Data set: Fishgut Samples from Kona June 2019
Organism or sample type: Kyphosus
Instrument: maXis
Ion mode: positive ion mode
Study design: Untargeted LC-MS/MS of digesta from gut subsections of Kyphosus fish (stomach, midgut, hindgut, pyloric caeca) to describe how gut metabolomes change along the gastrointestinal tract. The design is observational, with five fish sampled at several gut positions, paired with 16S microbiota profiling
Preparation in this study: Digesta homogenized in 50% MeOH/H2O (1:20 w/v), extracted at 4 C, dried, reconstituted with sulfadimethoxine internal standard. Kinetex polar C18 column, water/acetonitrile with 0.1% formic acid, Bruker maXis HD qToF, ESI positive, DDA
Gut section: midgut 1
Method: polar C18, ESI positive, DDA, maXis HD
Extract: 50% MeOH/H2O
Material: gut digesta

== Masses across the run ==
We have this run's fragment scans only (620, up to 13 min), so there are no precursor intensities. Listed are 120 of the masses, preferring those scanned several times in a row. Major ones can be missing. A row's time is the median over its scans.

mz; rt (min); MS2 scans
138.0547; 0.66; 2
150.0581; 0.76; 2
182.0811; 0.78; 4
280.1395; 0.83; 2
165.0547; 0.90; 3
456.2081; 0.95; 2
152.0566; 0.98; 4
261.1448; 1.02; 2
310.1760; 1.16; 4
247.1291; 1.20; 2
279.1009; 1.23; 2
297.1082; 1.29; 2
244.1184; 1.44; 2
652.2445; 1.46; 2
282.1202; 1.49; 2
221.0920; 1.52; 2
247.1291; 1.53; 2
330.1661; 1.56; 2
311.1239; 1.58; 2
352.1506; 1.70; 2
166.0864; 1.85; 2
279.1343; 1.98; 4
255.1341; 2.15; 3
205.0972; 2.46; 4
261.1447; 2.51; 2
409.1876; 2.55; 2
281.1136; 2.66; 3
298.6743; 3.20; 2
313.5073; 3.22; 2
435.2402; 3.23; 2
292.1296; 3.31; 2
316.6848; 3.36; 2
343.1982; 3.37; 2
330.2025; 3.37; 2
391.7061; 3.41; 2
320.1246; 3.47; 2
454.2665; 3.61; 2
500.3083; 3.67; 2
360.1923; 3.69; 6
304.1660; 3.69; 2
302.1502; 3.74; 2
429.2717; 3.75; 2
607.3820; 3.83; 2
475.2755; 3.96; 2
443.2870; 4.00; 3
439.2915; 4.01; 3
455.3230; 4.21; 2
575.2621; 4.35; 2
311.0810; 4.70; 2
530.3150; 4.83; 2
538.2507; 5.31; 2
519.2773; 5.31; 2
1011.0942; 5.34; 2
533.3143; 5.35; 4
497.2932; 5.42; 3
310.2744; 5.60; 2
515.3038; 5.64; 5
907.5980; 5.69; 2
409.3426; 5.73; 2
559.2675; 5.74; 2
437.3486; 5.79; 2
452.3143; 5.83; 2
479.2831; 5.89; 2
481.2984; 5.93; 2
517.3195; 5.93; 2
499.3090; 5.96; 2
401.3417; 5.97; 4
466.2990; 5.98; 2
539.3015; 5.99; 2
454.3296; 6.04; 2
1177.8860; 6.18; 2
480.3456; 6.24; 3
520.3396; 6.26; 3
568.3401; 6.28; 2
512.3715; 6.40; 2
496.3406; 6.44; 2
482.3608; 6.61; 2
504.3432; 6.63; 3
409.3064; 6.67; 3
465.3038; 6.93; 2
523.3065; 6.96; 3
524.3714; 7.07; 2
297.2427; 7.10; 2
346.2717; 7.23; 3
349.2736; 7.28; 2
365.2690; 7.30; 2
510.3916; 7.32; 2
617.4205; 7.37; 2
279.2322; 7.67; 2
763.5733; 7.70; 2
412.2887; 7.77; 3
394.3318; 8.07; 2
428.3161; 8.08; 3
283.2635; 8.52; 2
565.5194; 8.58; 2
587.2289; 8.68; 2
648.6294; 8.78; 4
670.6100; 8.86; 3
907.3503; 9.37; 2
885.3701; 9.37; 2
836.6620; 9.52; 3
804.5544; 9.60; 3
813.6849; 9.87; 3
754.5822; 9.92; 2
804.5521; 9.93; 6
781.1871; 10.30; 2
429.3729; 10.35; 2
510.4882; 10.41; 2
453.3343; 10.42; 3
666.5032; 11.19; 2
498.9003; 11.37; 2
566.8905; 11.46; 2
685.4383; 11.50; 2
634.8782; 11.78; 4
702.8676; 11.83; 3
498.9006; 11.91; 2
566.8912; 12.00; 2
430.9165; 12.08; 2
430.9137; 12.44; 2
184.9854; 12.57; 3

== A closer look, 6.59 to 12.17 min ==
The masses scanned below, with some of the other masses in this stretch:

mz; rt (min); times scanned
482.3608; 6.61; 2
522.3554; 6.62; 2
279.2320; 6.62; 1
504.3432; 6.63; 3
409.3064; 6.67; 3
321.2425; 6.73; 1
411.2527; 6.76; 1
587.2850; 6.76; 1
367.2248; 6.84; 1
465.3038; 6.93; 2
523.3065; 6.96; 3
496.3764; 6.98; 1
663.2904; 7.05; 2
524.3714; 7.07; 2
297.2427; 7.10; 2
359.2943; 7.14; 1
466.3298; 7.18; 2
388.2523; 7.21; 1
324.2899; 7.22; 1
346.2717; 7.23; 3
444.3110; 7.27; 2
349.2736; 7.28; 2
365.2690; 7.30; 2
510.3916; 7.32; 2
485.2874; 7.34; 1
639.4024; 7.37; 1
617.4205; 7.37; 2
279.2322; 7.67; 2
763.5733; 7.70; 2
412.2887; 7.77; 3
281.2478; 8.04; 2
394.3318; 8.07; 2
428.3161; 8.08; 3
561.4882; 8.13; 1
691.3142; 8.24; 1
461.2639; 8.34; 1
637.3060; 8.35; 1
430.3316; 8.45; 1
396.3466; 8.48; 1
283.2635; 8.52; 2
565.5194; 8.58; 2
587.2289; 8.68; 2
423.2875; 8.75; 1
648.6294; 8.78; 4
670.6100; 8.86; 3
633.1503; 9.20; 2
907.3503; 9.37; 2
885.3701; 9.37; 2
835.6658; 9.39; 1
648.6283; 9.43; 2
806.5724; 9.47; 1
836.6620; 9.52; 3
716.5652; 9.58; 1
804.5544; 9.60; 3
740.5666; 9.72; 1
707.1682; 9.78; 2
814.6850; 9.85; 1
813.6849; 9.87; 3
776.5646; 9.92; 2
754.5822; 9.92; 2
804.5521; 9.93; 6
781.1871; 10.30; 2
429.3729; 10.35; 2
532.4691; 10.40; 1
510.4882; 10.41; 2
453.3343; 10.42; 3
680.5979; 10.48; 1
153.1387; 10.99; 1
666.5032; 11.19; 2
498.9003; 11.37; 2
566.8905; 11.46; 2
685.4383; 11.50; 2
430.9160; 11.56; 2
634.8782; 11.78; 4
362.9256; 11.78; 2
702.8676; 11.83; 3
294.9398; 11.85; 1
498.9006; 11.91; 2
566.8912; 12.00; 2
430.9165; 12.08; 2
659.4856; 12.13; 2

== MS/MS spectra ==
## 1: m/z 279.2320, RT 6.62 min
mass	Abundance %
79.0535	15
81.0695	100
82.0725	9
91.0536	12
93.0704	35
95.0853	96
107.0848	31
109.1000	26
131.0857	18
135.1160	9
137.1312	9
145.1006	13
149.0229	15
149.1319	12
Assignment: Probably FA 18:3, C18H30O2, as [M+H]+.
Fragment ions:
- 79.0535 = C6H7+
- 81.0695 = C6H9+
- 91.0536 = C7H7+
- 93.0704 = C7H9+
- 95.0853 = C7H11+
- 107.0848 = C8H11+
- 131.0857 = C10H11+
- 135.1160 = C10H15+
- 145.1006 = C11H13+
- 149.1319 = C11H17+

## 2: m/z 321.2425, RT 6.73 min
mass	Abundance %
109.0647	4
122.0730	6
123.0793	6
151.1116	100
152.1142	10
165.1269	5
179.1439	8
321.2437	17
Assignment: Tentatively 11-(3,4-dimethyl-5-propylfuran-2-yl)undec-10-enoic acid, CCCc1oc(C=CCCCCCCCCC(=O)O)c(C)c1C or a related isomer (C20H32O3, [M+H]+).
Fragment ions:
- 109.0647 = C7H9O+
- 151.1116 = C10H15O+
- 165.1269 = C11H17O+
- 321.2437 = precursor

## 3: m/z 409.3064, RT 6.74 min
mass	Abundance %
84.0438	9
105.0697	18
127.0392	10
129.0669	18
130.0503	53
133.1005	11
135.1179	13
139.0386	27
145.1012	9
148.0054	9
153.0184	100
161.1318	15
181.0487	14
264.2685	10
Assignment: Probably FA 18:2 amide of glutamine, C23H40N2O4, as [M+H]+.
Fragment ions:
- 84.0438 = C4H6NO+
- 105.0697 = C8H9+
- 127.0392 = C6H7O3+
- 130.0503 = C5H8NO3+
- 133.1005 = C10H13+
- 139.0386 = C7H7O3+
- 145.1012 = C11H13+
- 153.0184 = C7H5O4+
- 161.1318 = C12H17+
- 181.0487 = C9H9O4+
- 264.2685 = C18H34N+

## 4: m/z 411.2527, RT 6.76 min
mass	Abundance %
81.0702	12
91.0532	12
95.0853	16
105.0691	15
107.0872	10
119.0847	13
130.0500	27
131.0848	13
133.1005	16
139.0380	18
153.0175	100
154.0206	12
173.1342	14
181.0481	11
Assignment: Tentatively CCC=CCC=CCC=CCC=CCC=CCCCC(=O)c1c(O)cc(O)cc1O or a related isomer (C26H34O4, [M+H]+).
Chance of each structure:
- CCC=CCC=CCC=CCC=CCC=CCCCC(=O)c1c(O)cc(O)cc1O as [M+H]+: 0.47
- CCCC(O)CC=CCC=CCC=CCC=CCCCC(=O)c1c(O)cc(O)cc1O as [M+H-H2O]+: 0.03
- none of these: 0.50
Fragment ions:
- 81.0702 = C6H9+
- 91.0532 = C7H7+
- 95.0853 = C7H11+
- 105.0691 = C8H9+
- 119.0847 = C9H11+
- 131.0848 = C10H11+
- 133.1005 = C10H13+
- 139.0380 = C7H7O3+
- 153.0175 = C7H5O4+

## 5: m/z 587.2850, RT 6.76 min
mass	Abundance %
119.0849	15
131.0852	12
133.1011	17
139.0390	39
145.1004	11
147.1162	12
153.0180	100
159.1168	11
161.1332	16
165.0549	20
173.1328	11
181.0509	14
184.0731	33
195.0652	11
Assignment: Small ions: 173.1328 C13H17+, 159.1168 C12H15+, 147.1162 C11H15+, 145.1004 C11H13+, 139.0390 C7H7O3+, 133.1011 C10H13+, 131.0852 C10H11+, 119.0849 C9H11+.

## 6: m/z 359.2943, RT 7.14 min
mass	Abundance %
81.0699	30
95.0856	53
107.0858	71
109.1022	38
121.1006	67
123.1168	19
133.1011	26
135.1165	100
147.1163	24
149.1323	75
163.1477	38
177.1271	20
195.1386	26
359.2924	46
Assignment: [M+H-H2O]+ of C24H40O3; best candidate, uncertain: Lithocholic acid, CC(CCC(=O)O)C1CCC2C3CCC4CC(O)CCC4(C)C3CCC12C. Likely class: Steroids and steroid derivatives.
Chance of each structure for C24H40O3 [M+H-H2O]+:
- Lithocholic acid, CC(CCC(=O)O)C1CCC2C3CCC4CC(O)CCC4(C)C3CCC12C: 0.60
- CC(CCC(=O)O)C1CCC2C3CCC4CCCC(O)C4(C)C3CCC12C: 0.04
- 7alpha-Hydroxy-5beta-cholan-24-oic Acid, CC(CCC(=O)O)C1CCC2C3C(O)CC4CCCCC4(C)C3CCC12C: 0.03
- none of these: 0.33
Fragment ions:
- 81.0699 = C6H9+
- 95.0856 = C7H11+
- 107.0858 = C8H11+
- 121.1006 = C9H13+
- 123.1168 = C9H15+
- 133.1011 = C10H13+
- 135.1165 = C10H15+
- 147.1163 = C11H15+
- 149.1323 = C11H17+
- 163.1477 = C12H19+
- 177.1271 = C12H17O+
- 195.1386 = C12H19O2+
- 359.2924 = precursor

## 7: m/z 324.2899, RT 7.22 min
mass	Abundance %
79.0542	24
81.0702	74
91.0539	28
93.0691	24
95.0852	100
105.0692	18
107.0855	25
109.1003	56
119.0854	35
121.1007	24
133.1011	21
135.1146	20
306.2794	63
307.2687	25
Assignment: C20H38NO2+; most likely C20H37NO2 as [M+H]+. No structure assigned.
Fragment ions:
- 79.0542 = C6H7+
- 81.0702 = C6H9+
- 91.0539 = C7H7+
- 93.0691 = C7H9+
- 95.0852 = C7H11+
- 105.0692 = C8H9+
- 107.0855 = C8H11+
- 109.1003 = C8H13+
- 119.0854 = C9H11+
- 121.1007 = C9H13+
- 133.1011 = C10H13+
- 306.2794 = C20H36NO+ (loss of H2O)

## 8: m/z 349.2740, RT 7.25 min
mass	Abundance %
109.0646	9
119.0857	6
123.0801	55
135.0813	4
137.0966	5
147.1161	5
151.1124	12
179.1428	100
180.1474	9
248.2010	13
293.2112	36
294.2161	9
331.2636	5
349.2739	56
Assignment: C22H37O3+; most likely C22H36O3 as [M+H]+. No structure assigned.
Chance of each structure for C22H36O3 [M+H]+:
- 12,15-Epoxy-13,14-dimethyleicosa-10,12,14-trienoic acid, CCCCCc1oc(C=CCCCCCCCCC(=O)O)c(C)c1C: 0.50
- 10-(4-octylfuran-3-yl)dec-8-enoic acid, CCCCCCCCc1cocc1CC=CCCCCCCC(=O)O: 0.04
- none of these: 0.46
Fragment ions:
- 109.0646 = C7H9O+
- 119.0857 = C9H11+
- 123.0801 = C8H11O+
- 137.0966 = C9H13O+
- 147.1161 = C11H15+
- 151.1124 = C10H15O+
- 179.1428 = C12H19O+
- 293.2112 = C18H29O3+ (loss of C4H8)
- 331.2636 = C22H35O2+ (loss of H2O)
- 349.2739 = precursor

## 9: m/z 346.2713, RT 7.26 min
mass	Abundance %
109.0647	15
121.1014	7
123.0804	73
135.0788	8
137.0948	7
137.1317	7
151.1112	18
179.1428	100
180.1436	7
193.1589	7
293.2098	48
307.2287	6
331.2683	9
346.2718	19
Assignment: Elutes with scan 7, and together they fit one molecule, C20H37NO2, as [M+H]+ there and [M+Na]+ here. Probably NAE 18:2, C20H37NO2, as [M+Na]+. Another ion of the same compound would help confirm this.
Fragment ions:
- 109.0647 = C7H9O+
- 121.1014 = C9H13+
- 123.0804 = C8H11O+
- 135.0788 = C7H12NaO+
- 137.1317 = C10H17+
- 151.1112 = C10H15O+
- 179.1428 = C12H19O+
- 193.1589 = C13H21O+
- 346.2718 = precursor

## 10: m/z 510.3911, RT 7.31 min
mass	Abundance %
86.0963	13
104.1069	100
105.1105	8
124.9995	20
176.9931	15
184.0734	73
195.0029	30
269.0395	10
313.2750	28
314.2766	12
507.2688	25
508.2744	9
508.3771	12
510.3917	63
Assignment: Tentatively the lipid LPC O-18:0 (C26H56NO6P, [M+H]+).
Fragment ions:
- 86.0963 = C5H12N+
- 104.1069 = C5H14NO+
- 124.9995 = C2H6O4P+
- 184.0734 = C5H15NO4P+
- 510.3917 = precursor

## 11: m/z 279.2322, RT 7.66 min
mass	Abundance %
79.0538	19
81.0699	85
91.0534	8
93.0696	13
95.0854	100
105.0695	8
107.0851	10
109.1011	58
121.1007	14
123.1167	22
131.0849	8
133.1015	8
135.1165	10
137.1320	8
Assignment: Probably FA 18:3, C18H30O2, as [M+H]+.
Fragment ions:
- 79.0538 = C6H7+
- 81.0699 = C6H9+
- 91.0534 = C7H7+
- 93.0696 = C7H9+
- 95.0854 = C7H11+
- 105.0695 = C8H9+
- 107.0851 = C8H11+
- 109.1011 = C8H13+
- 121.1007 = C9H13+
- 123.1167 = C9H15+
- 131.0849 = C10H11+
- 133.1015 = C10H13+
- 135.1165 = C10H15+
- 137.1320 = C10H17+

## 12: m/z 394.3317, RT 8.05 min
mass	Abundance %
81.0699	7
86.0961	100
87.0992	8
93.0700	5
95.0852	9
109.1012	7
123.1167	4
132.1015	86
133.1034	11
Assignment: Tentatively the lipid FA 18:2 amide of leucine (C24H43NO3, [M+H]+).
Fragment ions:
- 81.0699 = C6H9+
- 86.0961 = C5H12N+
- 93.0700 = C7H9+
- 95.0852 = C7H11+
- 109.1012 = C8H13+
- 123.1167 = C9H15+
- 132.1015 = C6H14NO2+

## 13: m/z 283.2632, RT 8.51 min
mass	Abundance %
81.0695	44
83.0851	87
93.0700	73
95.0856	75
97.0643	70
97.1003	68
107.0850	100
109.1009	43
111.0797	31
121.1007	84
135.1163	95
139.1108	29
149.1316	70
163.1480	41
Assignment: C18H35O2+; most likely C18H34O2 as [M+H]+. No structure assigned. Likely class: Fatty Acyls.
Fragment ions:
- 81.0695 = C6H9+
- 83.0851 = C6H11+
- 93.0700 = C7H9+
- 95.0856 = C7H11+
- 97.0643 = C6H9O+
- 97.1003 = C7H13+
- 107.0850 = C8H11+
- 109.1009 = C8H13+
- 111.0797 = C7H11O+
- 121.1007 = C9H13+
- 135.1163 = C10H15+
- 139.1108 = C9H15O+
- 149.1316 = C11H17+

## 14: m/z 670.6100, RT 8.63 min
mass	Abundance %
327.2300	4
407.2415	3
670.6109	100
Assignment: Tentatively the lipid Cer 42:2;O2 (C42H81NO3, [M+Na]+). Another ion of the same compound would help confirm this.

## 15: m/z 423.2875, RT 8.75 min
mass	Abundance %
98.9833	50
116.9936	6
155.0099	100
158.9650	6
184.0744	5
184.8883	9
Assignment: Tentatively the lipid LPA O-18:1 (C21H43O6P, [M+H]+).
Fragment ions:
- 98.9833 = H4O4P+
- 155.0099 = C3H8O5P+

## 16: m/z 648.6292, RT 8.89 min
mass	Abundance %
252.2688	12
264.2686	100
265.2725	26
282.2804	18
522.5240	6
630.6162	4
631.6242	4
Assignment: This mass peaks at the same time as that of scan 14, and together they fit one molecule, C42H81NO3, as [M+Na]+ there and [M+H]+ here. Lipid: Cer 18:1;O2/24:1 (C42H81NO3, [M+H]+). Double-bond positions are not determined.
Fragment ions:
- 252.2688 = C17H34N+
- 264.2686 = C18H34N+
- 522.5240 = C34H68NO2+
- 630.6162 = C42H80NO2+ (loss of H2O)

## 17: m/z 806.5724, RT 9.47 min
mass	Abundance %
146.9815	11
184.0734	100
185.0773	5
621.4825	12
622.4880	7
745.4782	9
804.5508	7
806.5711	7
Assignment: Probably PC 38:6, C46H80NO8P, as [M+H]+.
Fragment ions:
- 184.0734 = C5H15NO4P+
- 621.4825 = C34H70O7P+
- 806.5711 = precursor

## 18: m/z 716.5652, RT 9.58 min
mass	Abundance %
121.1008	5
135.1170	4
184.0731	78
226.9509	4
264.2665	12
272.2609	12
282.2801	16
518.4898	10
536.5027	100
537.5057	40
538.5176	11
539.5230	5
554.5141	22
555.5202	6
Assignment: Losses from the precursor: C6H12O6 to 536.5027. Small ions: 121.1008 C9H13+.

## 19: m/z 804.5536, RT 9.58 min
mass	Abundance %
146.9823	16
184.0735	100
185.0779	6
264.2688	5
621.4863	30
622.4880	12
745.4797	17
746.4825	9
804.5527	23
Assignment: [M+H]+ of PC 38:7, C46H78NO8P.
Fragment ions:
- 184.0735 = C5H15NO4P+
- 264.2688 = C18H34N+
- 745.4797 = C43H70O8P+ (loss of C3H9N)
- 804.5527 = precursor

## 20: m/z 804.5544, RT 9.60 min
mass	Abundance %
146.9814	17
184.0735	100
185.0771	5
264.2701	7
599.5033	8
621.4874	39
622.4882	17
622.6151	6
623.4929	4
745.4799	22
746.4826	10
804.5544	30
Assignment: [M+H]+ of PC 38:7, C46H78NO8P.
Fragment ions:
- 184.0735 = C5H15NO4P+
- 599.5033 = C39H67O4+
- 621.4874 = C41H65O4+
- 745.4799 = C43H70O8P+ (loss of C3H9N)
- 804.5544 = precursor

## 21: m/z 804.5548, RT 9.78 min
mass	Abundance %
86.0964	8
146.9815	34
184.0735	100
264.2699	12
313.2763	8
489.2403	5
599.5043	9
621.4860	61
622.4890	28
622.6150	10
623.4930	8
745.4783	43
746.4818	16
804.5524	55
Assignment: The ion is C44H80NNaO8P+. Likely class: Glycerophospholipids.
Fragment ions:
- 86.0964 = C5H12N+
- 146.9815 = C2H5NaO4P+
- 599.5043 = C39H67O4+
- 745.4783 = C41H71NaO8P+ (loss of C3H9N)

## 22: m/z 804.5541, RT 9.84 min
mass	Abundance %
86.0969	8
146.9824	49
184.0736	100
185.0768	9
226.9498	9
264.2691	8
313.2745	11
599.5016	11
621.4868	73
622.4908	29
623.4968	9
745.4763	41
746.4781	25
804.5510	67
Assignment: The ion is C44H80NNaO8P+.
Fragment ions:
- 86.0969 = C5H12N+
- 146.9824 = C2H5NaO4P+
- 264.2691 = C18H34N+
- 313.2745 = C19H37O3+
- 745.4763 = C41H71NaO8P+ (loss of C3H9N)
- 804.5510 = precursor

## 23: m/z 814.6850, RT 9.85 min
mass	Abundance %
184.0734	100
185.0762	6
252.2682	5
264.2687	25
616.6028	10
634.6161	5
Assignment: Probably SM 42:2;O2, C47H93N2O6P, as [M+H]+. What was isolated is the M+1 isotope of that ion.

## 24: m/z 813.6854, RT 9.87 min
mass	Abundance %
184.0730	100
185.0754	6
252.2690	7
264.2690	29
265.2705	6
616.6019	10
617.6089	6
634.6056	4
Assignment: SM 42:2;O2, C47H93N2O6P, [M+H]+; sphingomyelin by its class-specific fragments. Sum composition; the individual chains are not resolved.
Fragment ions:
- 184.0730 = C5H15NO4P+
- 252.2690 = C17H34N+
- 264.2690 = C18H34N+
- 616.6019 = C41H78NO2+

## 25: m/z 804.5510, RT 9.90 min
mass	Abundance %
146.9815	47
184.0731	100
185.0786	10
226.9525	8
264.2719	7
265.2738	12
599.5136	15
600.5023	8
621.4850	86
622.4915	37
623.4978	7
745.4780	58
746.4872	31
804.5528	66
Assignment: The ion is C44H80NNaO8P+. Likely class: Glycerophospholipids.
Fragment ions:
- 146.9815 = C2H5NaO4P+
- 622.4915 = C35H70NNaO4P+
- 745.4780 = C41H71NaO8P+ (loss of C3H9N)
- 746.4872 = C41H72NaO8P+•
- 804.5528 = precursor

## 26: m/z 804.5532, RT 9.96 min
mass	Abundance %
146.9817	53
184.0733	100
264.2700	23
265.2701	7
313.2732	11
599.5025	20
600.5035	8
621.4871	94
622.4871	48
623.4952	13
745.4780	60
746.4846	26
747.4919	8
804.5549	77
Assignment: The ion is C44H80NNaO8P+.
Fragment ions:
- 146.9817 = C2H5NaO4P+
- 313.2732 = C19H37O3+
- 745.4780 = C41H71NaO8P+ (loss of C3H9N)
- 746.4846 = C41H72NaO8P+•
- 747.4919 = C41H73NaO8P+ (loss of C3H7N)
- 804.5549 = precursor

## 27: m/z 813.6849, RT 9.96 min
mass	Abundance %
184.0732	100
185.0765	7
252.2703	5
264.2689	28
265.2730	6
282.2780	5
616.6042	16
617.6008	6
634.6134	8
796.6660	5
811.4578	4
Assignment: SM 42:2;O2, C47H93N2O6P, [M+H]+; sphingomyelin by its class-specific fragments. Sum composition; the individual chains are not resolved.
Fragment ions:
- 184.0732 = C5H15NO4P+
- 264.2689 = C18H34N+
- 282.2780 = C18H36NO+
- 616.6042 = C41H78NO2+
- 634.6134 = C41H80NO3+

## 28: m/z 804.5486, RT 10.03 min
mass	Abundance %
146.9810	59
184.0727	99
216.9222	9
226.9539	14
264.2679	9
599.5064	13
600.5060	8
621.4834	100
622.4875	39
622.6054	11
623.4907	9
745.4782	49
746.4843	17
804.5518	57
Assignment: The ion is C44H80NNaO8P+. Likely class: Glycerophospholipids.
Fragment ions:
- 146.9810 = C2H5NaO4P+
- 264.2679 = C18H34N+
- 599.5064 = C42H65NO+•
- 600.5060 = C33H72NNaO4P+
- 745.4782 = C41H71NaO8P+ (loss of C3H9N)
- 804.5518 = precursor

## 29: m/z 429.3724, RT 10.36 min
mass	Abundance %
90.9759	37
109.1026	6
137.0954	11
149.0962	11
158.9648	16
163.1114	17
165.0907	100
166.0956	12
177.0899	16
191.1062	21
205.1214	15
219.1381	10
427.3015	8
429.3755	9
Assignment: The ion is C29H49O2+.
Fragment ions:
- 137.0954 = C9H13O+
- 149.0962 = C10H13O+
- 163.1114 = C11H15O+
- 165.0907 = C10H13O2+
- 177.0899 = C11H13O2+
- 191.1062 = C12H15O2+
- 205.1214 = C13H17O2+
- 219.1381 = C14H19O2+
- 429.3755 = precursor

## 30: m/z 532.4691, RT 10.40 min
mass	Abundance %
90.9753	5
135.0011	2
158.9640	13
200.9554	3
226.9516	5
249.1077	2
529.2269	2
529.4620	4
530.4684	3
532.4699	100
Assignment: The ion is C32H63NNaO3+. Another ion of the same compound would help confirm this.

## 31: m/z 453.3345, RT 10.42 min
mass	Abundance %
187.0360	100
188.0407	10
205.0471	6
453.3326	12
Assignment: Ion formula probably C28H46NaO3+.
Chance of each structure for C28H46O3 [M+Na]+:
- Cc1c(O)cc2c(c1C=O)OC(C)(CCCC(C)CCCC(C)CCCC(C)C)CC2: 0.11
- Cc1cc(O)c(C=O)c2c1OC(C)(CCCC(C)CCCC(C)CCCC(C)C)CC2: 0.10
- CC(=O)c1c(O)ccc2c1OC(C)(CCCC(C)CCCC(C)CCCC(C)C)CC2: 0.06
- CC(=O)c1cc2c(cc1O)OC(C)(CCCC(C)CCCC(C)CCCC(C)C)CC2: 0.04
- none of these: 0.69
Fragment ions:
- 187.0360 = C9H8NaO3+
- 453.3326 = precursor

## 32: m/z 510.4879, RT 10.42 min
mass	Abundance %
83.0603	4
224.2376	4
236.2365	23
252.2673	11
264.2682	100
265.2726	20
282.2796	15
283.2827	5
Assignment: The fragments point to ceramide: Cer 18:1;O2/14:0, C32H63NO3, [M+H]+.
Fragment ions:
- 224.2376 = C15H30N+
- 236.2365 = C16H30N+
- 252.2673 = C17H34N+
- 264.2682 = C18H34N+
- 282.2796 = C18H36NO+

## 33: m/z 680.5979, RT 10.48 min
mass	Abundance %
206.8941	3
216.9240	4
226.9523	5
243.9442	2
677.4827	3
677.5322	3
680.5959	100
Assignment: Likely inorganic or metal-containing ion.

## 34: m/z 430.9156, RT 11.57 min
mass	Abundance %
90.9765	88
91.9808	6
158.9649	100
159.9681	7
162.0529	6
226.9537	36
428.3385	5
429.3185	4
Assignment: Likely salt cluster ion.

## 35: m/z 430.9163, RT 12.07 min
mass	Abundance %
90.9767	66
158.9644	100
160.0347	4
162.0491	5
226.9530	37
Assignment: Likely salt cluster ion.

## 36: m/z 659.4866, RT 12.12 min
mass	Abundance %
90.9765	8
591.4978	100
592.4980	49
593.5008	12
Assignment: Ranked ion formulas (unconfirmed): C37H69N2NaO4P+ 0.22.

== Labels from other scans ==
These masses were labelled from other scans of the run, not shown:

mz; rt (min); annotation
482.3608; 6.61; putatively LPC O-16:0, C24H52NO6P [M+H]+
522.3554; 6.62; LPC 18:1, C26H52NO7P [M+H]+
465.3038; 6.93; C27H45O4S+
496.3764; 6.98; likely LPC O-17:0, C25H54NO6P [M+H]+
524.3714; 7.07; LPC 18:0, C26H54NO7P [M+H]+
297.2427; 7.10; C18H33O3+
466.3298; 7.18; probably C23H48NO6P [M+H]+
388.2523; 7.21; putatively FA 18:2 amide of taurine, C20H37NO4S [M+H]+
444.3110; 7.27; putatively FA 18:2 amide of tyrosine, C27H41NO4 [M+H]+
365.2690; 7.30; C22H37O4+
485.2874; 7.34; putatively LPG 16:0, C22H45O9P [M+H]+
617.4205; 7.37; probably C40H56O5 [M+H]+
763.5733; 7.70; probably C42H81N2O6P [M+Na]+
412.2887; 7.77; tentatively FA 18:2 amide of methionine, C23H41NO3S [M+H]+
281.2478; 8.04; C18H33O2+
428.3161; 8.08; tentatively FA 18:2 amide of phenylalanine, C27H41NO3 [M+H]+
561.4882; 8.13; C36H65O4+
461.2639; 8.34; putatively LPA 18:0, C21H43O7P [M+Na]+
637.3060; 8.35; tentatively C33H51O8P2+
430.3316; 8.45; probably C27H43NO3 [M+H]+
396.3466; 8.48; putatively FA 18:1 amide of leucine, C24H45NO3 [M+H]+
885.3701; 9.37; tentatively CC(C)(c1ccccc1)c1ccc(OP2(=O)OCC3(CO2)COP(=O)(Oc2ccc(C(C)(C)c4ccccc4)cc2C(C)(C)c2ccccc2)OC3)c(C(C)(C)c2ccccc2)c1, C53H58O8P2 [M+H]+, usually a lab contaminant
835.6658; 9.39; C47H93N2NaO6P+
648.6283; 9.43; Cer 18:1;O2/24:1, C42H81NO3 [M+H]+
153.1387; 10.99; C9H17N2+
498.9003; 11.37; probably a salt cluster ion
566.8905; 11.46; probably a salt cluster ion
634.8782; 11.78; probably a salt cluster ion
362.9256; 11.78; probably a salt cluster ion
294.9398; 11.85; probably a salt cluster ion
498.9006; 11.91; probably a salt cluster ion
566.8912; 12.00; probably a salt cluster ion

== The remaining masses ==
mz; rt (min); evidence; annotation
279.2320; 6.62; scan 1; likely FA 18:3, C18H30O2 [M+H]+
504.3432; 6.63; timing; probably [M+Na]+ of the molecule that gives 482.3608 (putatively LPC O-16:0)
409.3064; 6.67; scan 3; likely FA 18:2 amide of glutamine, C23H40N2O4 [M+H]+
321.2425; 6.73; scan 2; tentatively 11-(3,4-dimethyl-5-propylfuran-2-yl)undec-10-enoic acid or an isomer, C20H32O3 [M+H]+
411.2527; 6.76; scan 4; tentatively CCC=CCC=CCC=CCC=CCC=CCCCC(=O)c1c(O)cc(O)cc1O or an isomer, C26H34O4 [M+H]+
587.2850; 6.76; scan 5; unknown
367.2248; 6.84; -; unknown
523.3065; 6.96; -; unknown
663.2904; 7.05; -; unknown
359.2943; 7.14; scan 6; tentatively Lithocholic acid, C24H40O3 [M+H-H2O]+
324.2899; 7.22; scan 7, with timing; probably [M+H]+ of the molecule that gives 346.2717 (likely NAE 18:2)
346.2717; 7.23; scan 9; likely NAE 18:2, C20H37NO2 [M+Na]+
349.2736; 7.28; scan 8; probably C22H36O3 [M+H]+
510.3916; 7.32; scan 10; tentatively LPC O-18:0, C26H56NO6P [M+H]+
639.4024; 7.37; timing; probably [M+Na]+ of the molecule that gives 617.4205 (C40H56O5)
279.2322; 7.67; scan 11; likely FA 18:3, C18H30O2 [M+H]+
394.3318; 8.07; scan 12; tentatively FA 18:2 amide of leucine, C24H43NO3 [M+H]+
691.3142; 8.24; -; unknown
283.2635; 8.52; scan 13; probably C18H34O2 [M+H]+
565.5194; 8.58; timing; probably [2M+H]+ of the molecule that gives 283.2635 (C18H34O2)
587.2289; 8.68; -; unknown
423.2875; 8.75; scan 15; tentatively LPA O-18:1, C21H43O6P [M+H]+
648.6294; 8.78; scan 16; Cer 18:1;O2/24:1, C42H81NO3 [M+H]+
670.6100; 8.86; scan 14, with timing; probably [M+Na]+ of the molecule that gives 648.6294 (Cer 18:1;O2/24:1)
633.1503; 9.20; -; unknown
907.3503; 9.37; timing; probably [M+Na]+ of the molecule that gives 885.3701 (C53H58O8P2), usually a lab contaminant
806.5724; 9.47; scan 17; likely PC 38:6, C46H80NO8P [M+H]+
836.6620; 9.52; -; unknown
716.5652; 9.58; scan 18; unknown
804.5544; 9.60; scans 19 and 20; PC 38:7, C46H78NO8P [M+H]+
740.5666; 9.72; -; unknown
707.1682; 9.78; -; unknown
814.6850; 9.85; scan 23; perhaps an isotope peak of C47H94N2O6P+
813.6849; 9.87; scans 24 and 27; SM 42:2;O2, C47H93N2O6P [M+H]+
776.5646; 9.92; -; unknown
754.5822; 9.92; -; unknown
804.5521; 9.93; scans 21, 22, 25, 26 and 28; C44H80NNaO8P+
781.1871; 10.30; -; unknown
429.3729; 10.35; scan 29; C29H49O2+
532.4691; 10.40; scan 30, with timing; probably [M+Na]+ of the molecule that gives 510.4882 (Cer 18:1;O2/14:0)
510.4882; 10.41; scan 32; Cer 18:1;O2/14:0, C32H63NO3 [M+H]+
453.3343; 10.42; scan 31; tentatively C28H46NaO3+
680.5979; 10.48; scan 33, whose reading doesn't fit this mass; unknown
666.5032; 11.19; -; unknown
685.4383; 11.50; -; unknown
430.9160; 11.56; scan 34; probably a salt cluster ion
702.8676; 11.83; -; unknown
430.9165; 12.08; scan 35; probably a salt cluster ion
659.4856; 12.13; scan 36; unknown

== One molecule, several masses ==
- At 6.61 min, 2 masses probably come from one molecule, putatively LPC O-16:0 (C24H52NO6P): 482.3608 [M+H]+ and 504.3432 [M+Na]+.
- At 7.23 min, 2 masses probably come from one molecule, likely NAE 18:2 (C20H37NO2): 346.2717 [M+Na]+ and 324.2899 [M+H]+.
- At 7.37 min, 2 masses probably come from one molecule, C40H56O5: 617.4205 [M+H]+ and 639.4024 [M+Na]+.
- At 8.52 min, 2 masses probably come from one molecule, C18H34O2: 283.2635 [M+H]+ and 565.5194 [2M+H]+.
- At 8.78 min, 2 masses probably come from one molecule, Cer 18:1;O2/24:1 (C42H81NO3): 648.6294 [M+H]+ and 670.6100 [M+Na]+.
- At 9.37 min, 2 masses probably come from one molecule, tentatively CC(C)(c1ccccc1)c1ccc(OP2(=O)OCC3(CO2)COP(=O)(Oc2ccc(C(C)(C)c4ccccc4)cc2C(C)(C)c2ccccc2)OC3)c(C(C)(C)c2ccccc2)c1 (C53H58O8P2), usually a lab contaminant: 885.3701 [M+H]+ and 907.3503 [M+Na]+.
- At 10.41 min, 2 masses probably come from one molecule, Cer 18:1;O2/14:0 (C32H63NO3): 510.4882 [M+H]+ and 532.4691 [M+Na]+.